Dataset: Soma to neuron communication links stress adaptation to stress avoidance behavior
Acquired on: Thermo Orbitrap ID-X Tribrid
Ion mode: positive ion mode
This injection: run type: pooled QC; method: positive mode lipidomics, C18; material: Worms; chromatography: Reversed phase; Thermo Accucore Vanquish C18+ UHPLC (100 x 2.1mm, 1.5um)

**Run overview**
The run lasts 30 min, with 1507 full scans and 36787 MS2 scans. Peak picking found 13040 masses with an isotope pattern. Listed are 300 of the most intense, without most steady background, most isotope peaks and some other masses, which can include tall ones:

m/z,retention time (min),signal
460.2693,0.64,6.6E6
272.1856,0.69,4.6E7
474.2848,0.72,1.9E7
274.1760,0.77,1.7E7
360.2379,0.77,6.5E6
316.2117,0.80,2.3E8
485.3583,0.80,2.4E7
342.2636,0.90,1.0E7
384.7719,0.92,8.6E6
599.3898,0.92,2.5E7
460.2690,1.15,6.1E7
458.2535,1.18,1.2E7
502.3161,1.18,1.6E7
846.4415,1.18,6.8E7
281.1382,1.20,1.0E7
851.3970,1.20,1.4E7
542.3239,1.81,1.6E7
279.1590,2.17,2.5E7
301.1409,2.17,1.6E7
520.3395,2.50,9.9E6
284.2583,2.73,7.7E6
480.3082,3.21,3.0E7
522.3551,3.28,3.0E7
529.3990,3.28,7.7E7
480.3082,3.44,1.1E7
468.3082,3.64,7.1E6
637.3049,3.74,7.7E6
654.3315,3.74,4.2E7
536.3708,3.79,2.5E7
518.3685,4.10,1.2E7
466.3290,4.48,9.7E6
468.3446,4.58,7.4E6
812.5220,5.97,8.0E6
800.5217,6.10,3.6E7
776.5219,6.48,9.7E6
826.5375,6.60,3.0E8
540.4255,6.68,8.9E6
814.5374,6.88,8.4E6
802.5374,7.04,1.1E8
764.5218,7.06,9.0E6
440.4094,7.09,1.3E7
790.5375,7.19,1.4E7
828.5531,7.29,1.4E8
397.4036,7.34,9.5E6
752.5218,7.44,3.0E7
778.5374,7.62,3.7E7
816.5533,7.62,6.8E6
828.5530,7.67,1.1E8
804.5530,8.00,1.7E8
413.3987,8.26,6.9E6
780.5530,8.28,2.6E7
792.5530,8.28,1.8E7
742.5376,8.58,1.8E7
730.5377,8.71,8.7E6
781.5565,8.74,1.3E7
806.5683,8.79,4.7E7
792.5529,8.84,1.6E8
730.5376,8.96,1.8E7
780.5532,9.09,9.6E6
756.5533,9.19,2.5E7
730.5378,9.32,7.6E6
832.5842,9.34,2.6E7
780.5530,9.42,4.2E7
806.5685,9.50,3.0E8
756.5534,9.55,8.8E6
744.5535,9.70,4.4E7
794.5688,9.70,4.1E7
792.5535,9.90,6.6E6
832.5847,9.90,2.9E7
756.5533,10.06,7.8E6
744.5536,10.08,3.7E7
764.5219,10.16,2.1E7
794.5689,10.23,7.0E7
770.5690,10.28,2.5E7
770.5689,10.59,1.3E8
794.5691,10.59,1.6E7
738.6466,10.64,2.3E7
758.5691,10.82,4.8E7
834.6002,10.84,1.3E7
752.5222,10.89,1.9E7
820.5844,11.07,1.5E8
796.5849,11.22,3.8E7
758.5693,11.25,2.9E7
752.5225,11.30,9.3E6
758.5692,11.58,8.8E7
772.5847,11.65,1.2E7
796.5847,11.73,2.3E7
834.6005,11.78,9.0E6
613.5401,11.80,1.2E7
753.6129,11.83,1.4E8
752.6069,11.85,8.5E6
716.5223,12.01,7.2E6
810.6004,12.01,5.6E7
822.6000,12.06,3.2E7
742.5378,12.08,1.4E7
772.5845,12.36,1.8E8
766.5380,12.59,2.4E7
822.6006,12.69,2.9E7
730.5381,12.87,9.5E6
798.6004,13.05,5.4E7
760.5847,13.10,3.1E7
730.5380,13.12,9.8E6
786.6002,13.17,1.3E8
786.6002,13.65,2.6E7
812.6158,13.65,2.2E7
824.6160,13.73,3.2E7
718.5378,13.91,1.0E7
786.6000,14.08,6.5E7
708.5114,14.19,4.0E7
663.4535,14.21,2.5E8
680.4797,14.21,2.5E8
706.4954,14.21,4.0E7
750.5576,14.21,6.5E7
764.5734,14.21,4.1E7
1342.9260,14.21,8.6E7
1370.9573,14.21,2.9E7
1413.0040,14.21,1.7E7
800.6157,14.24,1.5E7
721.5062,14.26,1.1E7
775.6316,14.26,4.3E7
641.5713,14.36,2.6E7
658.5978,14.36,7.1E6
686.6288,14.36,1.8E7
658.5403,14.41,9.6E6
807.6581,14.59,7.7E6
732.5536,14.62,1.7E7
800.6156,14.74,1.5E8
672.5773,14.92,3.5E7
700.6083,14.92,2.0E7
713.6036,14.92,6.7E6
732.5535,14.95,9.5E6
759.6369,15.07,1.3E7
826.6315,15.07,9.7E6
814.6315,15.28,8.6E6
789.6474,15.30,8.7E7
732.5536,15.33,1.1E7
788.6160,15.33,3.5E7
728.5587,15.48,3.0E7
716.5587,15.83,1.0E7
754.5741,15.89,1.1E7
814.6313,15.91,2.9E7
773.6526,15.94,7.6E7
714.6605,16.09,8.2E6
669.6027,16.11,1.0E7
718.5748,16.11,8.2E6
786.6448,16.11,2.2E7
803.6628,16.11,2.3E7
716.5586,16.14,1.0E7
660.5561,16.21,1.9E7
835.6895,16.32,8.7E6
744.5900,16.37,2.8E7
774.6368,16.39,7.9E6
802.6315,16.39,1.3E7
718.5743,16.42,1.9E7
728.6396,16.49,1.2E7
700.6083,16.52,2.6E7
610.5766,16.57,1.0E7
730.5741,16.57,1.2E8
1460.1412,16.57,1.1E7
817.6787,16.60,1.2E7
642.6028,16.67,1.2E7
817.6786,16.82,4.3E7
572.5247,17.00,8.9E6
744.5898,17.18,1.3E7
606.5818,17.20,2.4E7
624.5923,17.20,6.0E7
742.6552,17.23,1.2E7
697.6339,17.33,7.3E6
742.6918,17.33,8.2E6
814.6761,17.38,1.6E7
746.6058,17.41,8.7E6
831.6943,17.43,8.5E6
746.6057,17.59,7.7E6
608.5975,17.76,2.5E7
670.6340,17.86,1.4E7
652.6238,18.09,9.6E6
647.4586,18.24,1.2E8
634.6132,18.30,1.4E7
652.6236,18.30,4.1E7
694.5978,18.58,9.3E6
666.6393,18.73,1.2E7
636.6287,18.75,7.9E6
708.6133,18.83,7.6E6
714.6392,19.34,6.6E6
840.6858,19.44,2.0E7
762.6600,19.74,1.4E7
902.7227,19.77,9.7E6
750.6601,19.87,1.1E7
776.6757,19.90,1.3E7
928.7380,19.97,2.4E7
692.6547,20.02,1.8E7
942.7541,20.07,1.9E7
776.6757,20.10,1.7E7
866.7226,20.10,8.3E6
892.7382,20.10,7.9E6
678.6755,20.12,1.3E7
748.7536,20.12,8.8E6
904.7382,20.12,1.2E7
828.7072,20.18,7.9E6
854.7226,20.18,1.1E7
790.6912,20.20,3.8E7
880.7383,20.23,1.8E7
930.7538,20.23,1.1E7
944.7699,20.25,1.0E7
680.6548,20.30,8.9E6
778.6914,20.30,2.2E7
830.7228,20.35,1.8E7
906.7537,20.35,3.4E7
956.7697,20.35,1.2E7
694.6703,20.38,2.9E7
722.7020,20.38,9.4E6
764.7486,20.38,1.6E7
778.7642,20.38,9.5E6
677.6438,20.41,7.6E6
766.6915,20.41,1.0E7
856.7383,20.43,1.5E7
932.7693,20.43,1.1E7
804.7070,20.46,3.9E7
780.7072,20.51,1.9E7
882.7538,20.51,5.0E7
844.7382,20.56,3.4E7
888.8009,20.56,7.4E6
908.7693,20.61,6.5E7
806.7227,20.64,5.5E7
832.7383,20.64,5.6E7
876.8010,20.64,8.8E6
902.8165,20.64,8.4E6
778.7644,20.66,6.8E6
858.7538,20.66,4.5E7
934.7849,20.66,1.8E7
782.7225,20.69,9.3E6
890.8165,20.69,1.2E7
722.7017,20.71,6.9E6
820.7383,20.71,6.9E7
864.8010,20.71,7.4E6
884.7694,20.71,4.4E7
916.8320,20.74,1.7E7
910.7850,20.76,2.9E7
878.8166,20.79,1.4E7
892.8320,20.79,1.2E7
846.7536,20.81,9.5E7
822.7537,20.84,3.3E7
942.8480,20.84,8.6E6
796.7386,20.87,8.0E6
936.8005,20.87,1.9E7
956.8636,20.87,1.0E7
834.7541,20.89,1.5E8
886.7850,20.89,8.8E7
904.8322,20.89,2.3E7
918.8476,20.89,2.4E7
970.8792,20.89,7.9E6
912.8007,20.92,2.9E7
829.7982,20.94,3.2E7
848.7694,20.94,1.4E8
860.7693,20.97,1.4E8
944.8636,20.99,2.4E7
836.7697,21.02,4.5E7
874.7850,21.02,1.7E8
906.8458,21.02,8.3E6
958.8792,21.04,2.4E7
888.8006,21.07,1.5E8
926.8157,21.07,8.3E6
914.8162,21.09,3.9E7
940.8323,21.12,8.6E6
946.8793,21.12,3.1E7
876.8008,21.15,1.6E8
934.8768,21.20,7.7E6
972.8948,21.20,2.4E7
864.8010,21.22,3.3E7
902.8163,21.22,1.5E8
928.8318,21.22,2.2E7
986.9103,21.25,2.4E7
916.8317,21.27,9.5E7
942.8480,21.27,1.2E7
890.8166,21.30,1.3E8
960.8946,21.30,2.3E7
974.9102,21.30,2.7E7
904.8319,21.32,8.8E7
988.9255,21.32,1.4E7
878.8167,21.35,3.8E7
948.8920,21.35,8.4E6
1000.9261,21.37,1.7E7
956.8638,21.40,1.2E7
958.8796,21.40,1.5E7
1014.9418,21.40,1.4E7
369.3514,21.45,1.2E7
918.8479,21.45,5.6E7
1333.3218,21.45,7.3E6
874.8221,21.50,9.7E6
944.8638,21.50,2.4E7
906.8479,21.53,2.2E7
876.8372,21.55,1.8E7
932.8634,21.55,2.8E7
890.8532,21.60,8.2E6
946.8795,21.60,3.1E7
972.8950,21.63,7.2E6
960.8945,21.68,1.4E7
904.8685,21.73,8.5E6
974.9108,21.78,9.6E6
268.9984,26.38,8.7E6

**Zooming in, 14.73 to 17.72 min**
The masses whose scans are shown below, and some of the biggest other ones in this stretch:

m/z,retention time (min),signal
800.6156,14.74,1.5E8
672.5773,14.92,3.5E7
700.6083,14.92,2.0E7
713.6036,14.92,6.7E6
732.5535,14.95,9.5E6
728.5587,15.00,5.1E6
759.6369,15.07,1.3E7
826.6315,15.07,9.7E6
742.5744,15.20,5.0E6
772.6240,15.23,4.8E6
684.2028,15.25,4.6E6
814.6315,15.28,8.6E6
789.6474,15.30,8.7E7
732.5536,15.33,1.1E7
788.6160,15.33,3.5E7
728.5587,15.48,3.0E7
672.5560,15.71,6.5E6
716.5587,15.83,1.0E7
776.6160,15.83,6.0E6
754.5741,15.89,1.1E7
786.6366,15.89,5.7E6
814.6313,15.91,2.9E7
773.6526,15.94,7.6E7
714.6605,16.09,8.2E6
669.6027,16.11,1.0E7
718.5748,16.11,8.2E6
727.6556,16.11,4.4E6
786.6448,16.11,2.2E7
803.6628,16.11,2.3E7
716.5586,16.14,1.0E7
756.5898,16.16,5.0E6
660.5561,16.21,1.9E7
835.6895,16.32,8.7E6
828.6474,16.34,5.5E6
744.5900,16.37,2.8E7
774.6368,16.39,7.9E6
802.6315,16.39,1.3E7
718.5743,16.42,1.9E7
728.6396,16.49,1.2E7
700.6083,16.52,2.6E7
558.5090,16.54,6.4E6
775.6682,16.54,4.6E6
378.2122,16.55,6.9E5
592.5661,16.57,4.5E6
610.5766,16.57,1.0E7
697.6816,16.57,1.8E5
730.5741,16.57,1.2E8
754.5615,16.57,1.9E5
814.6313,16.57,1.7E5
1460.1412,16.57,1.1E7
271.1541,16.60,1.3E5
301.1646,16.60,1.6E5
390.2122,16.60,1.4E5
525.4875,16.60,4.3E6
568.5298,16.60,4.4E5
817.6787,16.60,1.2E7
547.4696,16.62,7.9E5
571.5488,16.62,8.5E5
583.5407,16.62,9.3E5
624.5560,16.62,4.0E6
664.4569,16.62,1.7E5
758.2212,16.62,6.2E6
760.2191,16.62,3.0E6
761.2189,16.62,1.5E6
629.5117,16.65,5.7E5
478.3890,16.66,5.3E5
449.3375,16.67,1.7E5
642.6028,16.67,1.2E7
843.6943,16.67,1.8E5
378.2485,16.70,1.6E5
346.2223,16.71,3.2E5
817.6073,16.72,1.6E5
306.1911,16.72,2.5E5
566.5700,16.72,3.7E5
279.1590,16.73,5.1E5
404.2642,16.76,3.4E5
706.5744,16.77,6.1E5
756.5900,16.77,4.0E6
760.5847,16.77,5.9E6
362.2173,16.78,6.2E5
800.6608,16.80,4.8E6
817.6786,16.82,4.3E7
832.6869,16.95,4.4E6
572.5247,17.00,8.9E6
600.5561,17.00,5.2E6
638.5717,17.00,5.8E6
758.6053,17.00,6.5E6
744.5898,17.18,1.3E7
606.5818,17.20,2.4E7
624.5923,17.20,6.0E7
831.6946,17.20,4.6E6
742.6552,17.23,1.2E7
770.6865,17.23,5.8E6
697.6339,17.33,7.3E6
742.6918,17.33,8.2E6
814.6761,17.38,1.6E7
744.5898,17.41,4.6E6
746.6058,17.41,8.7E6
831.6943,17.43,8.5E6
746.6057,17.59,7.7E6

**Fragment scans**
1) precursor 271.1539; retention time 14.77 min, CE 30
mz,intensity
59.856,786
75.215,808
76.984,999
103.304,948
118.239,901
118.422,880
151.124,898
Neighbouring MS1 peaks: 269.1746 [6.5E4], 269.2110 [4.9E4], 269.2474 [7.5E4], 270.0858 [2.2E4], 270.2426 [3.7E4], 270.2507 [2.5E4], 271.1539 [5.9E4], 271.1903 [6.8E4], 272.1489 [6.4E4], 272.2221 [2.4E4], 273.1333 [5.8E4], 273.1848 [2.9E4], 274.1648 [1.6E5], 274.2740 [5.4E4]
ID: Tentative composition C14H23O5+. This ion alone may not settle the call. Much of the strong signal is not assigned to this ion. The spectrum may be mixed.

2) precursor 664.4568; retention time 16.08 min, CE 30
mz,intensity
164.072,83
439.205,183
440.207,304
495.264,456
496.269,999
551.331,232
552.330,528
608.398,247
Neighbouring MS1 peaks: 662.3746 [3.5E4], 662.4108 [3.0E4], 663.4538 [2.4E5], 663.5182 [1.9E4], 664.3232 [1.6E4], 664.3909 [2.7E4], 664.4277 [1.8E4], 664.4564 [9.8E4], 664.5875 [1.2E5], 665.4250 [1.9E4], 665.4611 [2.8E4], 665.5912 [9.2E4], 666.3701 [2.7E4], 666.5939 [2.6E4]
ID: Ion formula C42H64O4P+; adduct and structure open. What was isolated is the M+1 isotope of that ion. The spectrum may be mixed.

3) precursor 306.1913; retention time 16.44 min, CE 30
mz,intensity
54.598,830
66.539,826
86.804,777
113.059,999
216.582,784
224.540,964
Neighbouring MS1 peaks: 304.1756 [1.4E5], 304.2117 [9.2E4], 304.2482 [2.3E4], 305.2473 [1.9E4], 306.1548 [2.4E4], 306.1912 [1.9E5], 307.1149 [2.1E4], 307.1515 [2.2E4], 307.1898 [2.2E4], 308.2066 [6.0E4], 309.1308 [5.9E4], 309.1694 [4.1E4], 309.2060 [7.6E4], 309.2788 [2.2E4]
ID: Tentative composition C14H28NO6+. A better scan would help confirm this. Much of the strong signal is not assigned to this ion.

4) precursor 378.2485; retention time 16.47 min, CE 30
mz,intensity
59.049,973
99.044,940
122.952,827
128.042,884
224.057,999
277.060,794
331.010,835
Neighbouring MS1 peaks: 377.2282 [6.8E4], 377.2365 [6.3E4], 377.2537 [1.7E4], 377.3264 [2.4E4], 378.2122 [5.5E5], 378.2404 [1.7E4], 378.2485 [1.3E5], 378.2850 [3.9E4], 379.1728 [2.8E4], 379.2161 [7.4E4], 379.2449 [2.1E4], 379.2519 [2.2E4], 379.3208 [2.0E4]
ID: Tentative composition C18H36NO7+. A better scan would help confirm this. Much of the strong signal is not assigned to this ion. The spectrum may be mixed.

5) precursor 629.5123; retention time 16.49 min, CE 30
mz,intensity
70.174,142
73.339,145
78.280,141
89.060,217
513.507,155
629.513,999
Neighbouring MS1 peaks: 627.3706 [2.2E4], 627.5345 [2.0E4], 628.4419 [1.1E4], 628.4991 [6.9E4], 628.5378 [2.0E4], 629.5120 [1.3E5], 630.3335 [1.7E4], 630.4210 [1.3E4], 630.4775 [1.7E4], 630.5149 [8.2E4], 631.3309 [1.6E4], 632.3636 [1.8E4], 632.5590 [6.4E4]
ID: Ion formula C38H70NaO5+; adduct and structure open. This ion alone may not settle the call.

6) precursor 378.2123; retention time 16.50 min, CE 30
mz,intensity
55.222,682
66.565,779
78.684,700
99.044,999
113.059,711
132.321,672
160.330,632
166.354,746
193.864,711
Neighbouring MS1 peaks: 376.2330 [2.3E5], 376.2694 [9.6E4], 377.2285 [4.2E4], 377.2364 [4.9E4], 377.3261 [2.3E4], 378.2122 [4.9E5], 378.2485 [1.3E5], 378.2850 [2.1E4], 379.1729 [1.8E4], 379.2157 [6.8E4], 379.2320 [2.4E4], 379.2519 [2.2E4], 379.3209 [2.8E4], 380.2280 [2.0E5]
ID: Tentative composition C17H32NO8+. Much of the strong signal is not assigned to this ion.

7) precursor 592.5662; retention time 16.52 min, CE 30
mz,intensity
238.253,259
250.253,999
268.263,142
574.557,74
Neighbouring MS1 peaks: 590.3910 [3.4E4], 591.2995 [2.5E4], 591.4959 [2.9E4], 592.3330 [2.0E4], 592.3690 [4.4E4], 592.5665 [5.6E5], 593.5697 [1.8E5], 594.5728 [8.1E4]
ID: A weak lead: Cer 38:2;O2, C38H73NO3, [M+H]+.

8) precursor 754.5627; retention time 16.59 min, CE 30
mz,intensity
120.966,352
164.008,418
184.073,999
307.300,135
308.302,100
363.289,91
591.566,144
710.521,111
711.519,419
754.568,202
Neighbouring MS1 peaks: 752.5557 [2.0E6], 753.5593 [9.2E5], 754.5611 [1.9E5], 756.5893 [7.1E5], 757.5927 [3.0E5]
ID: Not annotated.

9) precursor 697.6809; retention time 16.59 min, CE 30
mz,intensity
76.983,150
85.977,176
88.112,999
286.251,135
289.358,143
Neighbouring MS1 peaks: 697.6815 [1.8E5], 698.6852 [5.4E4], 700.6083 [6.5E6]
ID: Formula candidates: C43H89N2O4+, score 0.27. Small ions: 88.112 C5H14N+.

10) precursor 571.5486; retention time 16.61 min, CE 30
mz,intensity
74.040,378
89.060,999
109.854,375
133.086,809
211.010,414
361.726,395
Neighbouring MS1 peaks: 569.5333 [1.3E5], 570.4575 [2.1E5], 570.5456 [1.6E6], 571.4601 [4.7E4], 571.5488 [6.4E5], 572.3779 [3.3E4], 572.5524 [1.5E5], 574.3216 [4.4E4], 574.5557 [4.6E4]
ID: Tentative composition C35H72NO4+. What was isolated is the M+1 isotope of that ion.

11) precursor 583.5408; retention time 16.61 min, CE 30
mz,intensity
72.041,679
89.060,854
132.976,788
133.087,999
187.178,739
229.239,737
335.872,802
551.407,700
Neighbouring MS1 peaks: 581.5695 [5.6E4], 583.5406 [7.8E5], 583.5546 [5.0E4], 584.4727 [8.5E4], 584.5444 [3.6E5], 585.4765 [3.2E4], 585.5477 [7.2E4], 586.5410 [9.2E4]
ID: Tentative composition C35H71N2O4+. This ion alone may not settle the call.

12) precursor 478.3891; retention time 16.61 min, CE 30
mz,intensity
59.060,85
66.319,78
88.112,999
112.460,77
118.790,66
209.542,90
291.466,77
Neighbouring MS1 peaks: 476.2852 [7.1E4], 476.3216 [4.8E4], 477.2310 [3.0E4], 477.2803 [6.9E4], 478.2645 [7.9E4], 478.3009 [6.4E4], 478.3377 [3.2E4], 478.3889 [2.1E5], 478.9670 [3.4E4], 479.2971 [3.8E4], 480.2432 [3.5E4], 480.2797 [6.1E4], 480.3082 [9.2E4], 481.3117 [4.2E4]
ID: Tentative composition C29H52NO4+.

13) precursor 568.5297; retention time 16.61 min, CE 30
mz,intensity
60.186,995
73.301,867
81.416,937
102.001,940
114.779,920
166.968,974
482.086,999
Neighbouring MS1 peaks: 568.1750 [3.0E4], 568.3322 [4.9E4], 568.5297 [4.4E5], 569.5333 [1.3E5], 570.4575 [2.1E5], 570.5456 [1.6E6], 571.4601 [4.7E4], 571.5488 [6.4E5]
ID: Tentative composition C35H70NO4+. This ion alone may not settle the call. Much of the strong signal is not assigned to this ion.

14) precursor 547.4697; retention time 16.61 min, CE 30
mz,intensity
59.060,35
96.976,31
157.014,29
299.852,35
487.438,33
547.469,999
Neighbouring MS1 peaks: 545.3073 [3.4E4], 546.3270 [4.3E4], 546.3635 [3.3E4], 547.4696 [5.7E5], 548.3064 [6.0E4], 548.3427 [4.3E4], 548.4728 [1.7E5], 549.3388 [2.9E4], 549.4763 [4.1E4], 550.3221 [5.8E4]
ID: Ion formula C33H64NaO4+; adduct and structure open. This ion alone may not settle the call.

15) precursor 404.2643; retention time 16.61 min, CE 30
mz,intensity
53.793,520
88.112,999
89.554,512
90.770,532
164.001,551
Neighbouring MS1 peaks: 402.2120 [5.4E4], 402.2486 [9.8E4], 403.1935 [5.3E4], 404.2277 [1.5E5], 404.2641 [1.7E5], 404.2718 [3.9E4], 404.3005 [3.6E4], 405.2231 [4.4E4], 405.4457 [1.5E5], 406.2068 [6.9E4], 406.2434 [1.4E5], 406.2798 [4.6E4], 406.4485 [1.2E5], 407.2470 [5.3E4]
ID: Tentative composition C20H38NO7+. A better scan would help confirm this. Much of the strong signal is not assigned to this ion. The spectrum may be mixed.

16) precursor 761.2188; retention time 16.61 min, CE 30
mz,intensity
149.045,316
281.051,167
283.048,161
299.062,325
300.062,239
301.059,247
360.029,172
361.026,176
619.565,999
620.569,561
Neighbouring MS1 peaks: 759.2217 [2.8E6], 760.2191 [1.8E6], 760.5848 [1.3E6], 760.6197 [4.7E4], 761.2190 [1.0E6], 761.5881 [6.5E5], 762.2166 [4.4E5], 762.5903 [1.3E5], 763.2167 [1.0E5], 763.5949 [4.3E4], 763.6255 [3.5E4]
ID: No annotation. The spectrum may be mixed.

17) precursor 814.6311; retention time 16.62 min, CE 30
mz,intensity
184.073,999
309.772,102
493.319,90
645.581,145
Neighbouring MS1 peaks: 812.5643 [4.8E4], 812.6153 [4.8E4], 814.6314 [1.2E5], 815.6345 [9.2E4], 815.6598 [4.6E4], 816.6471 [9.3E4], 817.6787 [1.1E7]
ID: Ion C46H89NO8P+, likely [M+H]+ of C46H88NO8P; structure open. Class: Glycerophospholipids.

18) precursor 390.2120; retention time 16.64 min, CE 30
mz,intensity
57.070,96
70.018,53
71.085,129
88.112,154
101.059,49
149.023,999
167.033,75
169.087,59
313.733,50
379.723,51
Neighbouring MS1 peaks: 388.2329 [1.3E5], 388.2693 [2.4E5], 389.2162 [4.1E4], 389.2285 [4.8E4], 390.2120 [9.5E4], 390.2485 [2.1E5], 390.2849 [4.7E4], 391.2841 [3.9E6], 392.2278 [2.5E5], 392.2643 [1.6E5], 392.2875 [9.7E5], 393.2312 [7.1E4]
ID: Tentative composition C18H32NO8+. This spectrum alone may not be enough to confirm it. The spectrum may be mixed.

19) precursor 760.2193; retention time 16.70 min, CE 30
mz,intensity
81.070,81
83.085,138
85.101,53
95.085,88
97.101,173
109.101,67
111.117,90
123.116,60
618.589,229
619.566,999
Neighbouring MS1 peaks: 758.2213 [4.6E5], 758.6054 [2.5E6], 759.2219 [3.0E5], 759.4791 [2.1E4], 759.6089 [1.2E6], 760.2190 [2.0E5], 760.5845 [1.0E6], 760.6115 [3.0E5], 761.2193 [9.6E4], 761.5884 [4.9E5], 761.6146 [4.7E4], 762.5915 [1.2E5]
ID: Small ions: 111.117 C8H15+, 97.101 C7H13+, 95.085 C7H11+, 83.085 C6H11+, 81.070 C6H9+. The spectrum may be mixed.

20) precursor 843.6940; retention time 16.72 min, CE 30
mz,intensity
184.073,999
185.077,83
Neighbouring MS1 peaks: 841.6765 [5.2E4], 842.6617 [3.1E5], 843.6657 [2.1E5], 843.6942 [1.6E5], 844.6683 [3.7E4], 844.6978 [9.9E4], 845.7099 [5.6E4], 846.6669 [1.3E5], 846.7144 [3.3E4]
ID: A weak lead: PC O-40:3, C48H92NO7P, [M+NH4]+. The spectrum may be mixed.

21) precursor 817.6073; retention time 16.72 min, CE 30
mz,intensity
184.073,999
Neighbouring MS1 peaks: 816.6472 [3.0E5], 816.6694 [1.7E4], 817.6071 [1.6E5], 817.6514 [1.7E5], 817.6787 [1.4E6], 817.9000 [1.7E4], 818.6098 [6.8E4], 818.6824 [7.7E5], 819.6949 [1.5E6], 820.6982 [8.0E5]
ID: Tentative composition C44H86N2O9P+. This ion alone may not settle the call. The spectrum may be mixed.

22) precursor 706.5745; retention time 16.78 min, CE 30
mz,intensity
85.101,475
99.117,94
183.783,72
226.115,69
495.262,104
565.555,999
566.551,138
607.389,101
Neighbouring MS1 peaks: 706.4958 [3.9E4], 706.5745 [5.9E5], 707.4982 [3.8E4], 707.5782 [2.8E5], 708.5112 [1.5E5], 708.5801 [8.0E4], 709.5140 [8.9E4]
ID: A weak lead: PE O-34:0, C39H80NO7P, [M+H]+.

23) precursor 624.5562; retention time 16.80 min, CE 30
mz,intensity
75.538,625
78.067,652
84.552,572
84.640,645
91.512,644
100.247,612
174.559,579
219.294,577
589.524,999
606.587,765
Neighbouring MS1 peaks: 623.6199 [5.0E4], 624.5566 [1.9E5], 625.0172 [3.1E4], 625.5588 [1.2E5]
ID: Ion formula C38H74NO5+; adduct and structure open. A better scan would help confirm this. Much of the strong signal is not assigned to this ion.

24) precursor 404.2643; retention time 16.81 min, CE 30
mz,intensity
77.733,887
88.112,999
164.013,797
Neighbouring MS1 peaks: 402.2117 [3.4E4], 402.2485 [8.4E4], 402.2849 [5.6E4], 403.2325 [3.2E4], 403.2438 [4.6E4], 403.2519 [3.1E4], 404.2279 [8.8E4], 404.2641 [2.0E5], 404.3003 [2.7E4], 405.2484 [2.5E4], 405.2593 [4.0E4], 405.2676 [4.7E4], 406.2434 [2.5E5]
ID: Tentative composition C20H38NO7+. A better scan would help confirm this.

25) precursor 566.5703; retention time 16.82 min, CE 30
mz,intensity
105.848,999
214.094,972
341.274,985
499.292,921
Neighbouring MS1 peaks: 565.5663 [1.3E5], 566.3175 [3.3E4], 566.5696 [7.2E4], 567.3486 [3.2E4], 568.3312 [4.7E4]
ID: Ion formula C36H73N2O2+; adduct and structure open. What was isolated is the M+1 isotope of that ion.

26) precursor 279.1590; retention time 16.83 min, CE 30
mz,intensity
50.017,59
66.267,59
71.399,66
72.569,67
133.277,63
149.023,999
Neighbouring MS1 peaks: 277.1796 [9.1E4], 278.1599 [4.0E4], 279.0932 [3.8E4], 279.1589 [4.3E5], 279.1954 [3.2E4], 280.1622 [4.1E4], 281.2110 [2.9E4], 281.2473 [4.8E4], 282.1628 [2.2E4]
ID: Ion formula C16H23O4+; adduct and structure open. Class: Benzene and substituted derivatives. A better scan would help confirm this.
Structure candidates for C16H22O4 [M+H]+, most likely first: Dibutyl phthalate, CCCCOC(=O)c1ccccc1C(=O)OCCCC: 0.23 | Octyl hydrogen phthalate, CCCCCCCCOC(=O)c1ccccc1C(=O)O: 0.05 | Diisobutyl phthalate, CC(C)COC(=O)c1ccccc1C(=O)OCC(C)C: 0.05 | none of these: 0.67

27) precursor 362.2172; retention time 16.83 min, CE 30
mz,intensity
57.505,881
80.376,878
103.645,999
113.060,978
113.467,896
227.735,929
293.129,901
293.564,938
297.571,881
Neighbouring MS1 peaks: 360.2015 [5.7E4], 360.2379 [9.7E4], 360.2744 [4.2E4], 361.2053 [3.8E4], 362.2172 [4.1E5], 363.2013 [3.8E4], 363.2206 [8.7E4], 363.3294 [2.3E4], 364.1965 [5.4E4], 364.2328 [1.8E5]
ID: Tentative composition C17H32NO7+. A better scan would help confirm this. Much of the strong signal is not assigned to this ion.

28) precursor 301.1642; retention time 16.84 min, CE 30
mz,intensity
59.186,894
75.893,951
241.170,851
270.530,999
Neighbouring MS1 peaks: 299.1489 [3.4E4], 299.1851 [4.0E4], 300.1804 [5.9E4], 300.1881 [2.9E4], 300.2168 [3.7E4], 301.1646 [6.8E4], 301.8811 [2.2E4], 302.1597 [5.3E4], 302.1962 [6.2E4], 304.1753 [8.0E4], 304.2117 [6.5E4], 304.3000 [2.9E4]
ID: Tentative composition C15H25O6+. This ion alone may not settle the call. Much of the strong signal is not assigned to this ion.

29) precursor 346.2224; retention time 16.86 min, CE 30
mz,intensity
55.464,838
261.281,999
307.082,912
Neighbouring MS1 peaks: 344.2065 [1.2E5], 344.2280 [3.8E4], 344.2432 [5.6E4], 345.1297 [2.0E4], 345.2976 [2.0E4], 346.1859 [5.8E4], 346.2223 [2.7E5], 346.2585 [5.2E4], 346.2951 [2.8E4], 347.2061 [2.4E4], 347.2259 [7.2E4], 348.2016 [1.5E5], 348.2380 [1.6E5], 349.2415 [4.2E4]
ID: Tentative composition C17H32NO6+. A better scan would help confirm this. Much of the strong signal is not assigned to this ion.

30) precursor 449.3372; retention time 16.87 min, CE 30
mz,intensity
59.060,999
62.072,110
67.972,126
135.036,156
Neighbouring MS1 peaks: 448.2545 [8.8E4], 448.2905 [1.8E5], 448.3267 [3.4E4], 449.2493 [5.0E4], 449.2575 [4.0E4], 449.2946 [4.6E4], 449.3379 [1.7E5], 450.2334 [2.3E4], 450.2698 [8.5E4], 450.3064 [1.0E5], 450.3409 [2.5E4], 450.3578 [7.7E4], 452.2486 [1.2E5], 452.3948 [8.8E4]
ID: Tentative composition C26H45N2O4+. A better scan would help confirm this.

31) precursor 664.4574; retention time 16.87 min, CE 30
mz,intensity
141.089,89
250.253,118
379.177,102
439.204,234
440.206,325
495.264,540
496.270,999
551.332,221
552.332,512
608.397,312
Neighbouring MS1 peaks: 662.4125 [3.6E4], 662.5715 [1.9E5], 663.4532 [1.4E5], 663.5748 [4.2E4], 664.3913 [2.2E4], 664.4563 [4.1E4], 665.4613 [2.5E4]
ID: Tentative composition C42H64O4P+. What was isolated is the M+1 isotope of that ion.

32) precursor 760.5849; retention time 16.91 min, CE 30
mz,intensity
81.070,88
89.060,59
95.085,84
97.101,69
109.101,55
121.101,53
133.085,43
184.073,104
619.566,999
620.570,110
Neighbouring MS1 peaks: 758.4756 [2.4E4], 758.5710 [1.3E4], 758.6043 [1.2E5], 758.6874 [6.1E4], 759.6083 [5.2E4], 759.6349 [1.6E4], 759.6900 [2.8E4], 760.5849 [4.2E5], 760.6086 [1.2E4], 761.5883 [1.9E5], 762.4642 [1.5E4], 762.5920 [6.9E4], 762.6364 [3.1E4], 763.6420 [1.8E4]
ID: Ion formula C42H83NO8P+; adduct and structure open. Class: Glycerophospholipids.

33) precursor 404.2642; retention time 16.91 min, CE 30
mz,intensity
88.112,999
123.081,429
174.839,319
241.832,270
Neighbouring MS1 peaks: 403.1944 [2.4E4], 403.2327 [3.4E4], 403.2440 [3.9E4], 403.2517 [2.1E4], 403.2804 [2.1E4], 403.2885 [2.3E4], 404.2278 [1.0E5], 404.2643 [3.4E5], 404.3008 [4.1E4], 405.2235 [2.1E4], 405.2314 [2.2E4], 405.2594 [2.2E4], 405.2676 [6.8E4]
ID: Tentative composition C20H38NO7+. A better scan would help confirm this.

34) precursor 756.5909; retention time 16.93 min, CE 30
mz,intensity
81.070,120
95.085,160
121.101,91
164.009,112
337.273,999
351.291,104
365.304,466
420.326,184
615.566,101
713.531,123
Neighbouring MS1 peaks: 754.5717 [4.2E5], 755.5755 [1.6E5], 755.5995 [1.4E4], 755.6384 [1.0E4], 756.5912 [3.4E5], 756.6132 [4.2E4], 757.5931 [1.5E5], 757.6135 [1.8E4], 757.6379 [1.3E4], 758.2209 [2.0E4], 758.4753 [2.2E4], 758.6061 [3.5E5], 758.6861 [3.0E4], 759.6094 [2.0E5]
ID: Ion C43H83NO7P+, likely [M+H]+ of C43H82NO7P; structure open. Class: Glycerophospholipids.

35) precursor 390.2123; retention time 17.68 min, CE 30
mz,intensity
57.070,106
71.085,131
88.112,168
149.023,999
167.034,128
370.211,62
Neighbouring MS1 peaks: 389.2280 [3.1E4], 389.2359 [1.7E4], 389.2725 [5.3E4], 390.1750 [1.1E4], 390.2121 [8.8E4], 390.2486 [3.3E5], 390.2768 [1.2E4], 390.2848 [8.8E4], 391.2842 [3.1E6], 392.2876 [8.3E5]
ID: Small ions: 88.112 C5H14N+, 71.085 C5H11+, 57.070 C4H9+. The spectrum may be mixed.

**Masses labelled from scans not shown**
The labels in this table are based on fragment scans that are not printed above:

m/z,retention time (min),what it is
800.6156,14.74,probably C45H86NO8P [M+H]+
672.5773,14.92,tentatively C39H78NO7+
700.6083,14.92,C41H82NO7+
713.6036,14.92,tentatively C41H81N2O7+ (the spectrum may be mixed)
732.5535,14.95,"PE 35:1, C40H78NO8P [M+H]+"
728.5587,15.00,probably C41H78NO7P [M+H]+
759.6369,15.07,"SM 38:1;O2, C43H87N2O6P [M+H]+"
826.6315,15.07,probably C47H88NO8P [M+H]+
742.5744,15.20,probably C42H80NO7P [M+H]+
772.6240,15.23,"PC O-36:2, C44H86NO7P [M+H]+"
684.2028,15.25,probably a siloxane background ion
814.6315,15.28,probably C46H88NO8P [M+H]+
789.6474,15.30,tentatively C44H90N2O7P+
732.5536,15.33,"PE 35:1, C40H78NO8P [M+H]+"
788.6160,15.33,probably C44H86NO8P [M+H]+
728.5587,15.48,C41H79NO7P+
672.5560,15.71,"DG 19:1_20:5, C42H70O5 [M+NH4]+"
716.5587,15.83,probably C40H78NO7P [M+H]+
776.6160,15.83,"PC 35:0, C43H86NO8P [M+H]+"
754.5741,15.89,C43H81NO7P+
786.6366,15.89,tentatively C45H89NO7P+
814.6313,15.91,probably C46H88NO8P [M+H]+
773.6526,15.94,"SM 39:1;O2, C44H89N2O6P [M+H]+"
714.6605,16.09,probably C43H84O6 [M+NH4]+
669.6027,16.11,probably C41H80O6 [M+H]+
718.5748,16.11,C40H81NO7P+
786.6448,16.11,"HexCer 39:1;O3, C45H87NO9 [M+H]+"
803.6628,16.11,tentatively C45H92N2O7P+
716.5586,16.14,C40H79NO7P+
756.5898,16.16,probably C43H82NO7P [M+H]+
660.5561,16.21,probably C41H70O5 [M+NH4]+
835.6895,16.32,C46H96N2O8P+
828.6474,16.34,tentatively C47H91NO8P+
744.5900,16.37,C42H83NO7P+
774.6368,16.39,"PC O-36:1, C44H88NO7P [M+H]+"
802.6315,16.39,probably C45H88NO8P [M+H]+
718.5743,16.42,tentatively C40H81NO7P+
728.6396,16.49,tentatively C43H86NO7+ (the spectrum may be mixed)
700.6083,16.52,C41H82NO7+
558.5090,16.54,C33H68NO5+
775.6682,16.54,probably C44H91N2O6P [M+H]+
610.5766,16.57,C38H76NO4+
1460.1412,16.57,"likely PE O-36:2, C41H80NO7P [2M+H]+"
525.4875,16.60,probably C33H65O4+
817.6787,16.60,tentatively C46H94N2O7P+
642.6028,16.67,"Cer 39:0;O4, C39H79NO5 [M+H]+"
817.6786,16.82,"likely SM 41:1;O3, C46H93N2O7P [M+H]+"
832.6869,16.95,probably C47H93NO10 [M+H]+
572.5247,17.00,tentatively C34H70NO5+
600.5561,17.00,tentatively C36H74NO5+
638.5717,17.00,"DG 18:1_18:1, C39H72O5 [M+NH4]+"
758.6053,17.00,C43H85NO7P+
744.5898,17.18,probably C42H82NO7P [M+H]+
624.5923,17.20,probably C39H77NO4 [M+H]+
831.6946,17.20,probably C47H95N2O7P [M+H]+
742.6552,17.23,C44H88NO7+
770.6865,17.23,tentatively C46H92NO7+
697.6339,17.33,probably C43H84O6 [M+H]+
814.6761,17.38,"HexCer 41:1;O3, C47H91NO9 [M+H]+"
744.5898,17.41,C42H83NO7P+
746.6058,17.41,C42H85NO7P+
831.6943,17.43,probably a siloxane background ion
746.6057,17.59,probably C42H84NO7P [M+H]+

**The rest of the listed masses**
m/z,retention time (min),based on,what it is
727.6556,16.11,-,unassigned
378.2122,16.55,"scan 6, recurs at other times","tentatively C17H32NO8+ (the spectrum may be mixed) (perhaps background, or a peak's tail)"
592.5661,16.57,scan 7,"tentatively Cer 38:2;O2, C38H73NO3 [M+H]+"
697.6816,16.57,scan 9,unassigned
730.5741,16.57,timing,probably [M+H]+ of the molecule that gives 1460.1412 (likely PE O-36:2)
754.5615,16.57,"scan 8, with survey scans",probably an isotope peak of 752.5557
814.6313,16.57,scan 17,probably C46H88NO8P [M+H]+
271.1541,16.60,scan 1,tentatively C14H23O5+ (the spectrum may be mixed)
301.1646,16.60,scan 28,tentatively C15H25O6+ (the spectrum may be mixed)
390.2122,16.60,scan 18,tentatively C18H32NO8+ (the spectrum may be mixed)
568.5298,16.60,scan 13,tentatively C35H70NO4+ (the spectrum may be mixed)
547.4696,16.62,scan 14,probably C33H64NaO4+
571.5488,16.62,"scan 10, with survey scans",probably an isotope peak of 570.5455
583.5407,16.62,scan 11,tentatively C35H71N2O4+
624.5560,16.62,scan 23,probably C38H74NO5+ (the spectrum may be mixed)
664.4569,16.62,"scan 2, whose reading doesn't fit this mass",unassigned
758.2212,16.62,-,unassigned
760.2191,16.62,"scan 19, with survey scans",probably an isotope peak of 758.2212
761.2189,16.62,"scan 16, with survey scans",probably an isotope peak of 758.2212
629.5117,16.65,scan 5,probably C38H70NaO5+
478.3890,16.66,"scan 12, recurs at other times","tentatively C29H52NO4+ (perhaps background, or a peak's tail)"
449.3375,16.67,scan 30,tentatively C26H45N2O4+
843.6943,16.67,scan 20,"tentatively PC O-40:3, C48H92NO7P [M+NH4]+ (the spectrum may be mixed)"
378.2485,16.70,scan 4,tentatively C18H36NO7+ (the spectrum may be mixed)
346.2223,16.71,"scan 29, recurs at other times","tentatively C17H32NO6+ (the spectrum may be mixed) (perhaps background, or a peak's tail)"
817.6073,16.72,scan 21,tentatively C44H86N2O9P+ (the spectrum may be mixed)
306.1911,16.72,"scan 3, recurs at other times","tentatively C14H28NO6+ (the spectrum may be mixed) (perhaps background, or a peak's tail)"
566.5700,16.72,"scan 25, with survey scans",probably an isotope peak of 565.5665
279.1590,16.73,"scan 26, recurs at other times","probably C16H23O4+ (perhaps background, or a peak's tail)"
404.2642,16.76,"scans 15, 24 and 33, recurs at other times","tentatively C20H38NO7+ (the spectrum may be mixed) (perhaps background, or a peak's tail)"
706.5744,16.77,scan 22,"tentatively PE O-34:0, C39H80NO7P [M+H]+"
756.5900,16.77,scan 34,probably C43H82NO7P [M+H]+
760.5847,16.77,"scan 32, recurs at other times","C42H83NO8P+ (perhaps background, or a peak's tail)"
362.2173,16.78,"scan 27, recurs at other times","tentatively C17H32NO7+ (the spectrum may be mixed) (perhaps background, or a peak's tail)"
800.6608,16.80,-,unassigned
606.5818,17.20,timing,probably [M+H-H2O]+ of the molecule that gives 624.5923 (C39H77NO4)
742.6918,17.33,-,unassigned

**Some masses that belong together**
- At 16.57 min, 2 masses probably come from one molecule, likely PE O-36:2 (C41H80NO7P): 1460.1412 [2M+H]+ and 730.5741 [M+H]+.
- At 17.20 min, 2 masses probably come from one molecule, C39H77NO4: 624.5923 [M+H]+ and 606.5818 [M+H-H2O]+.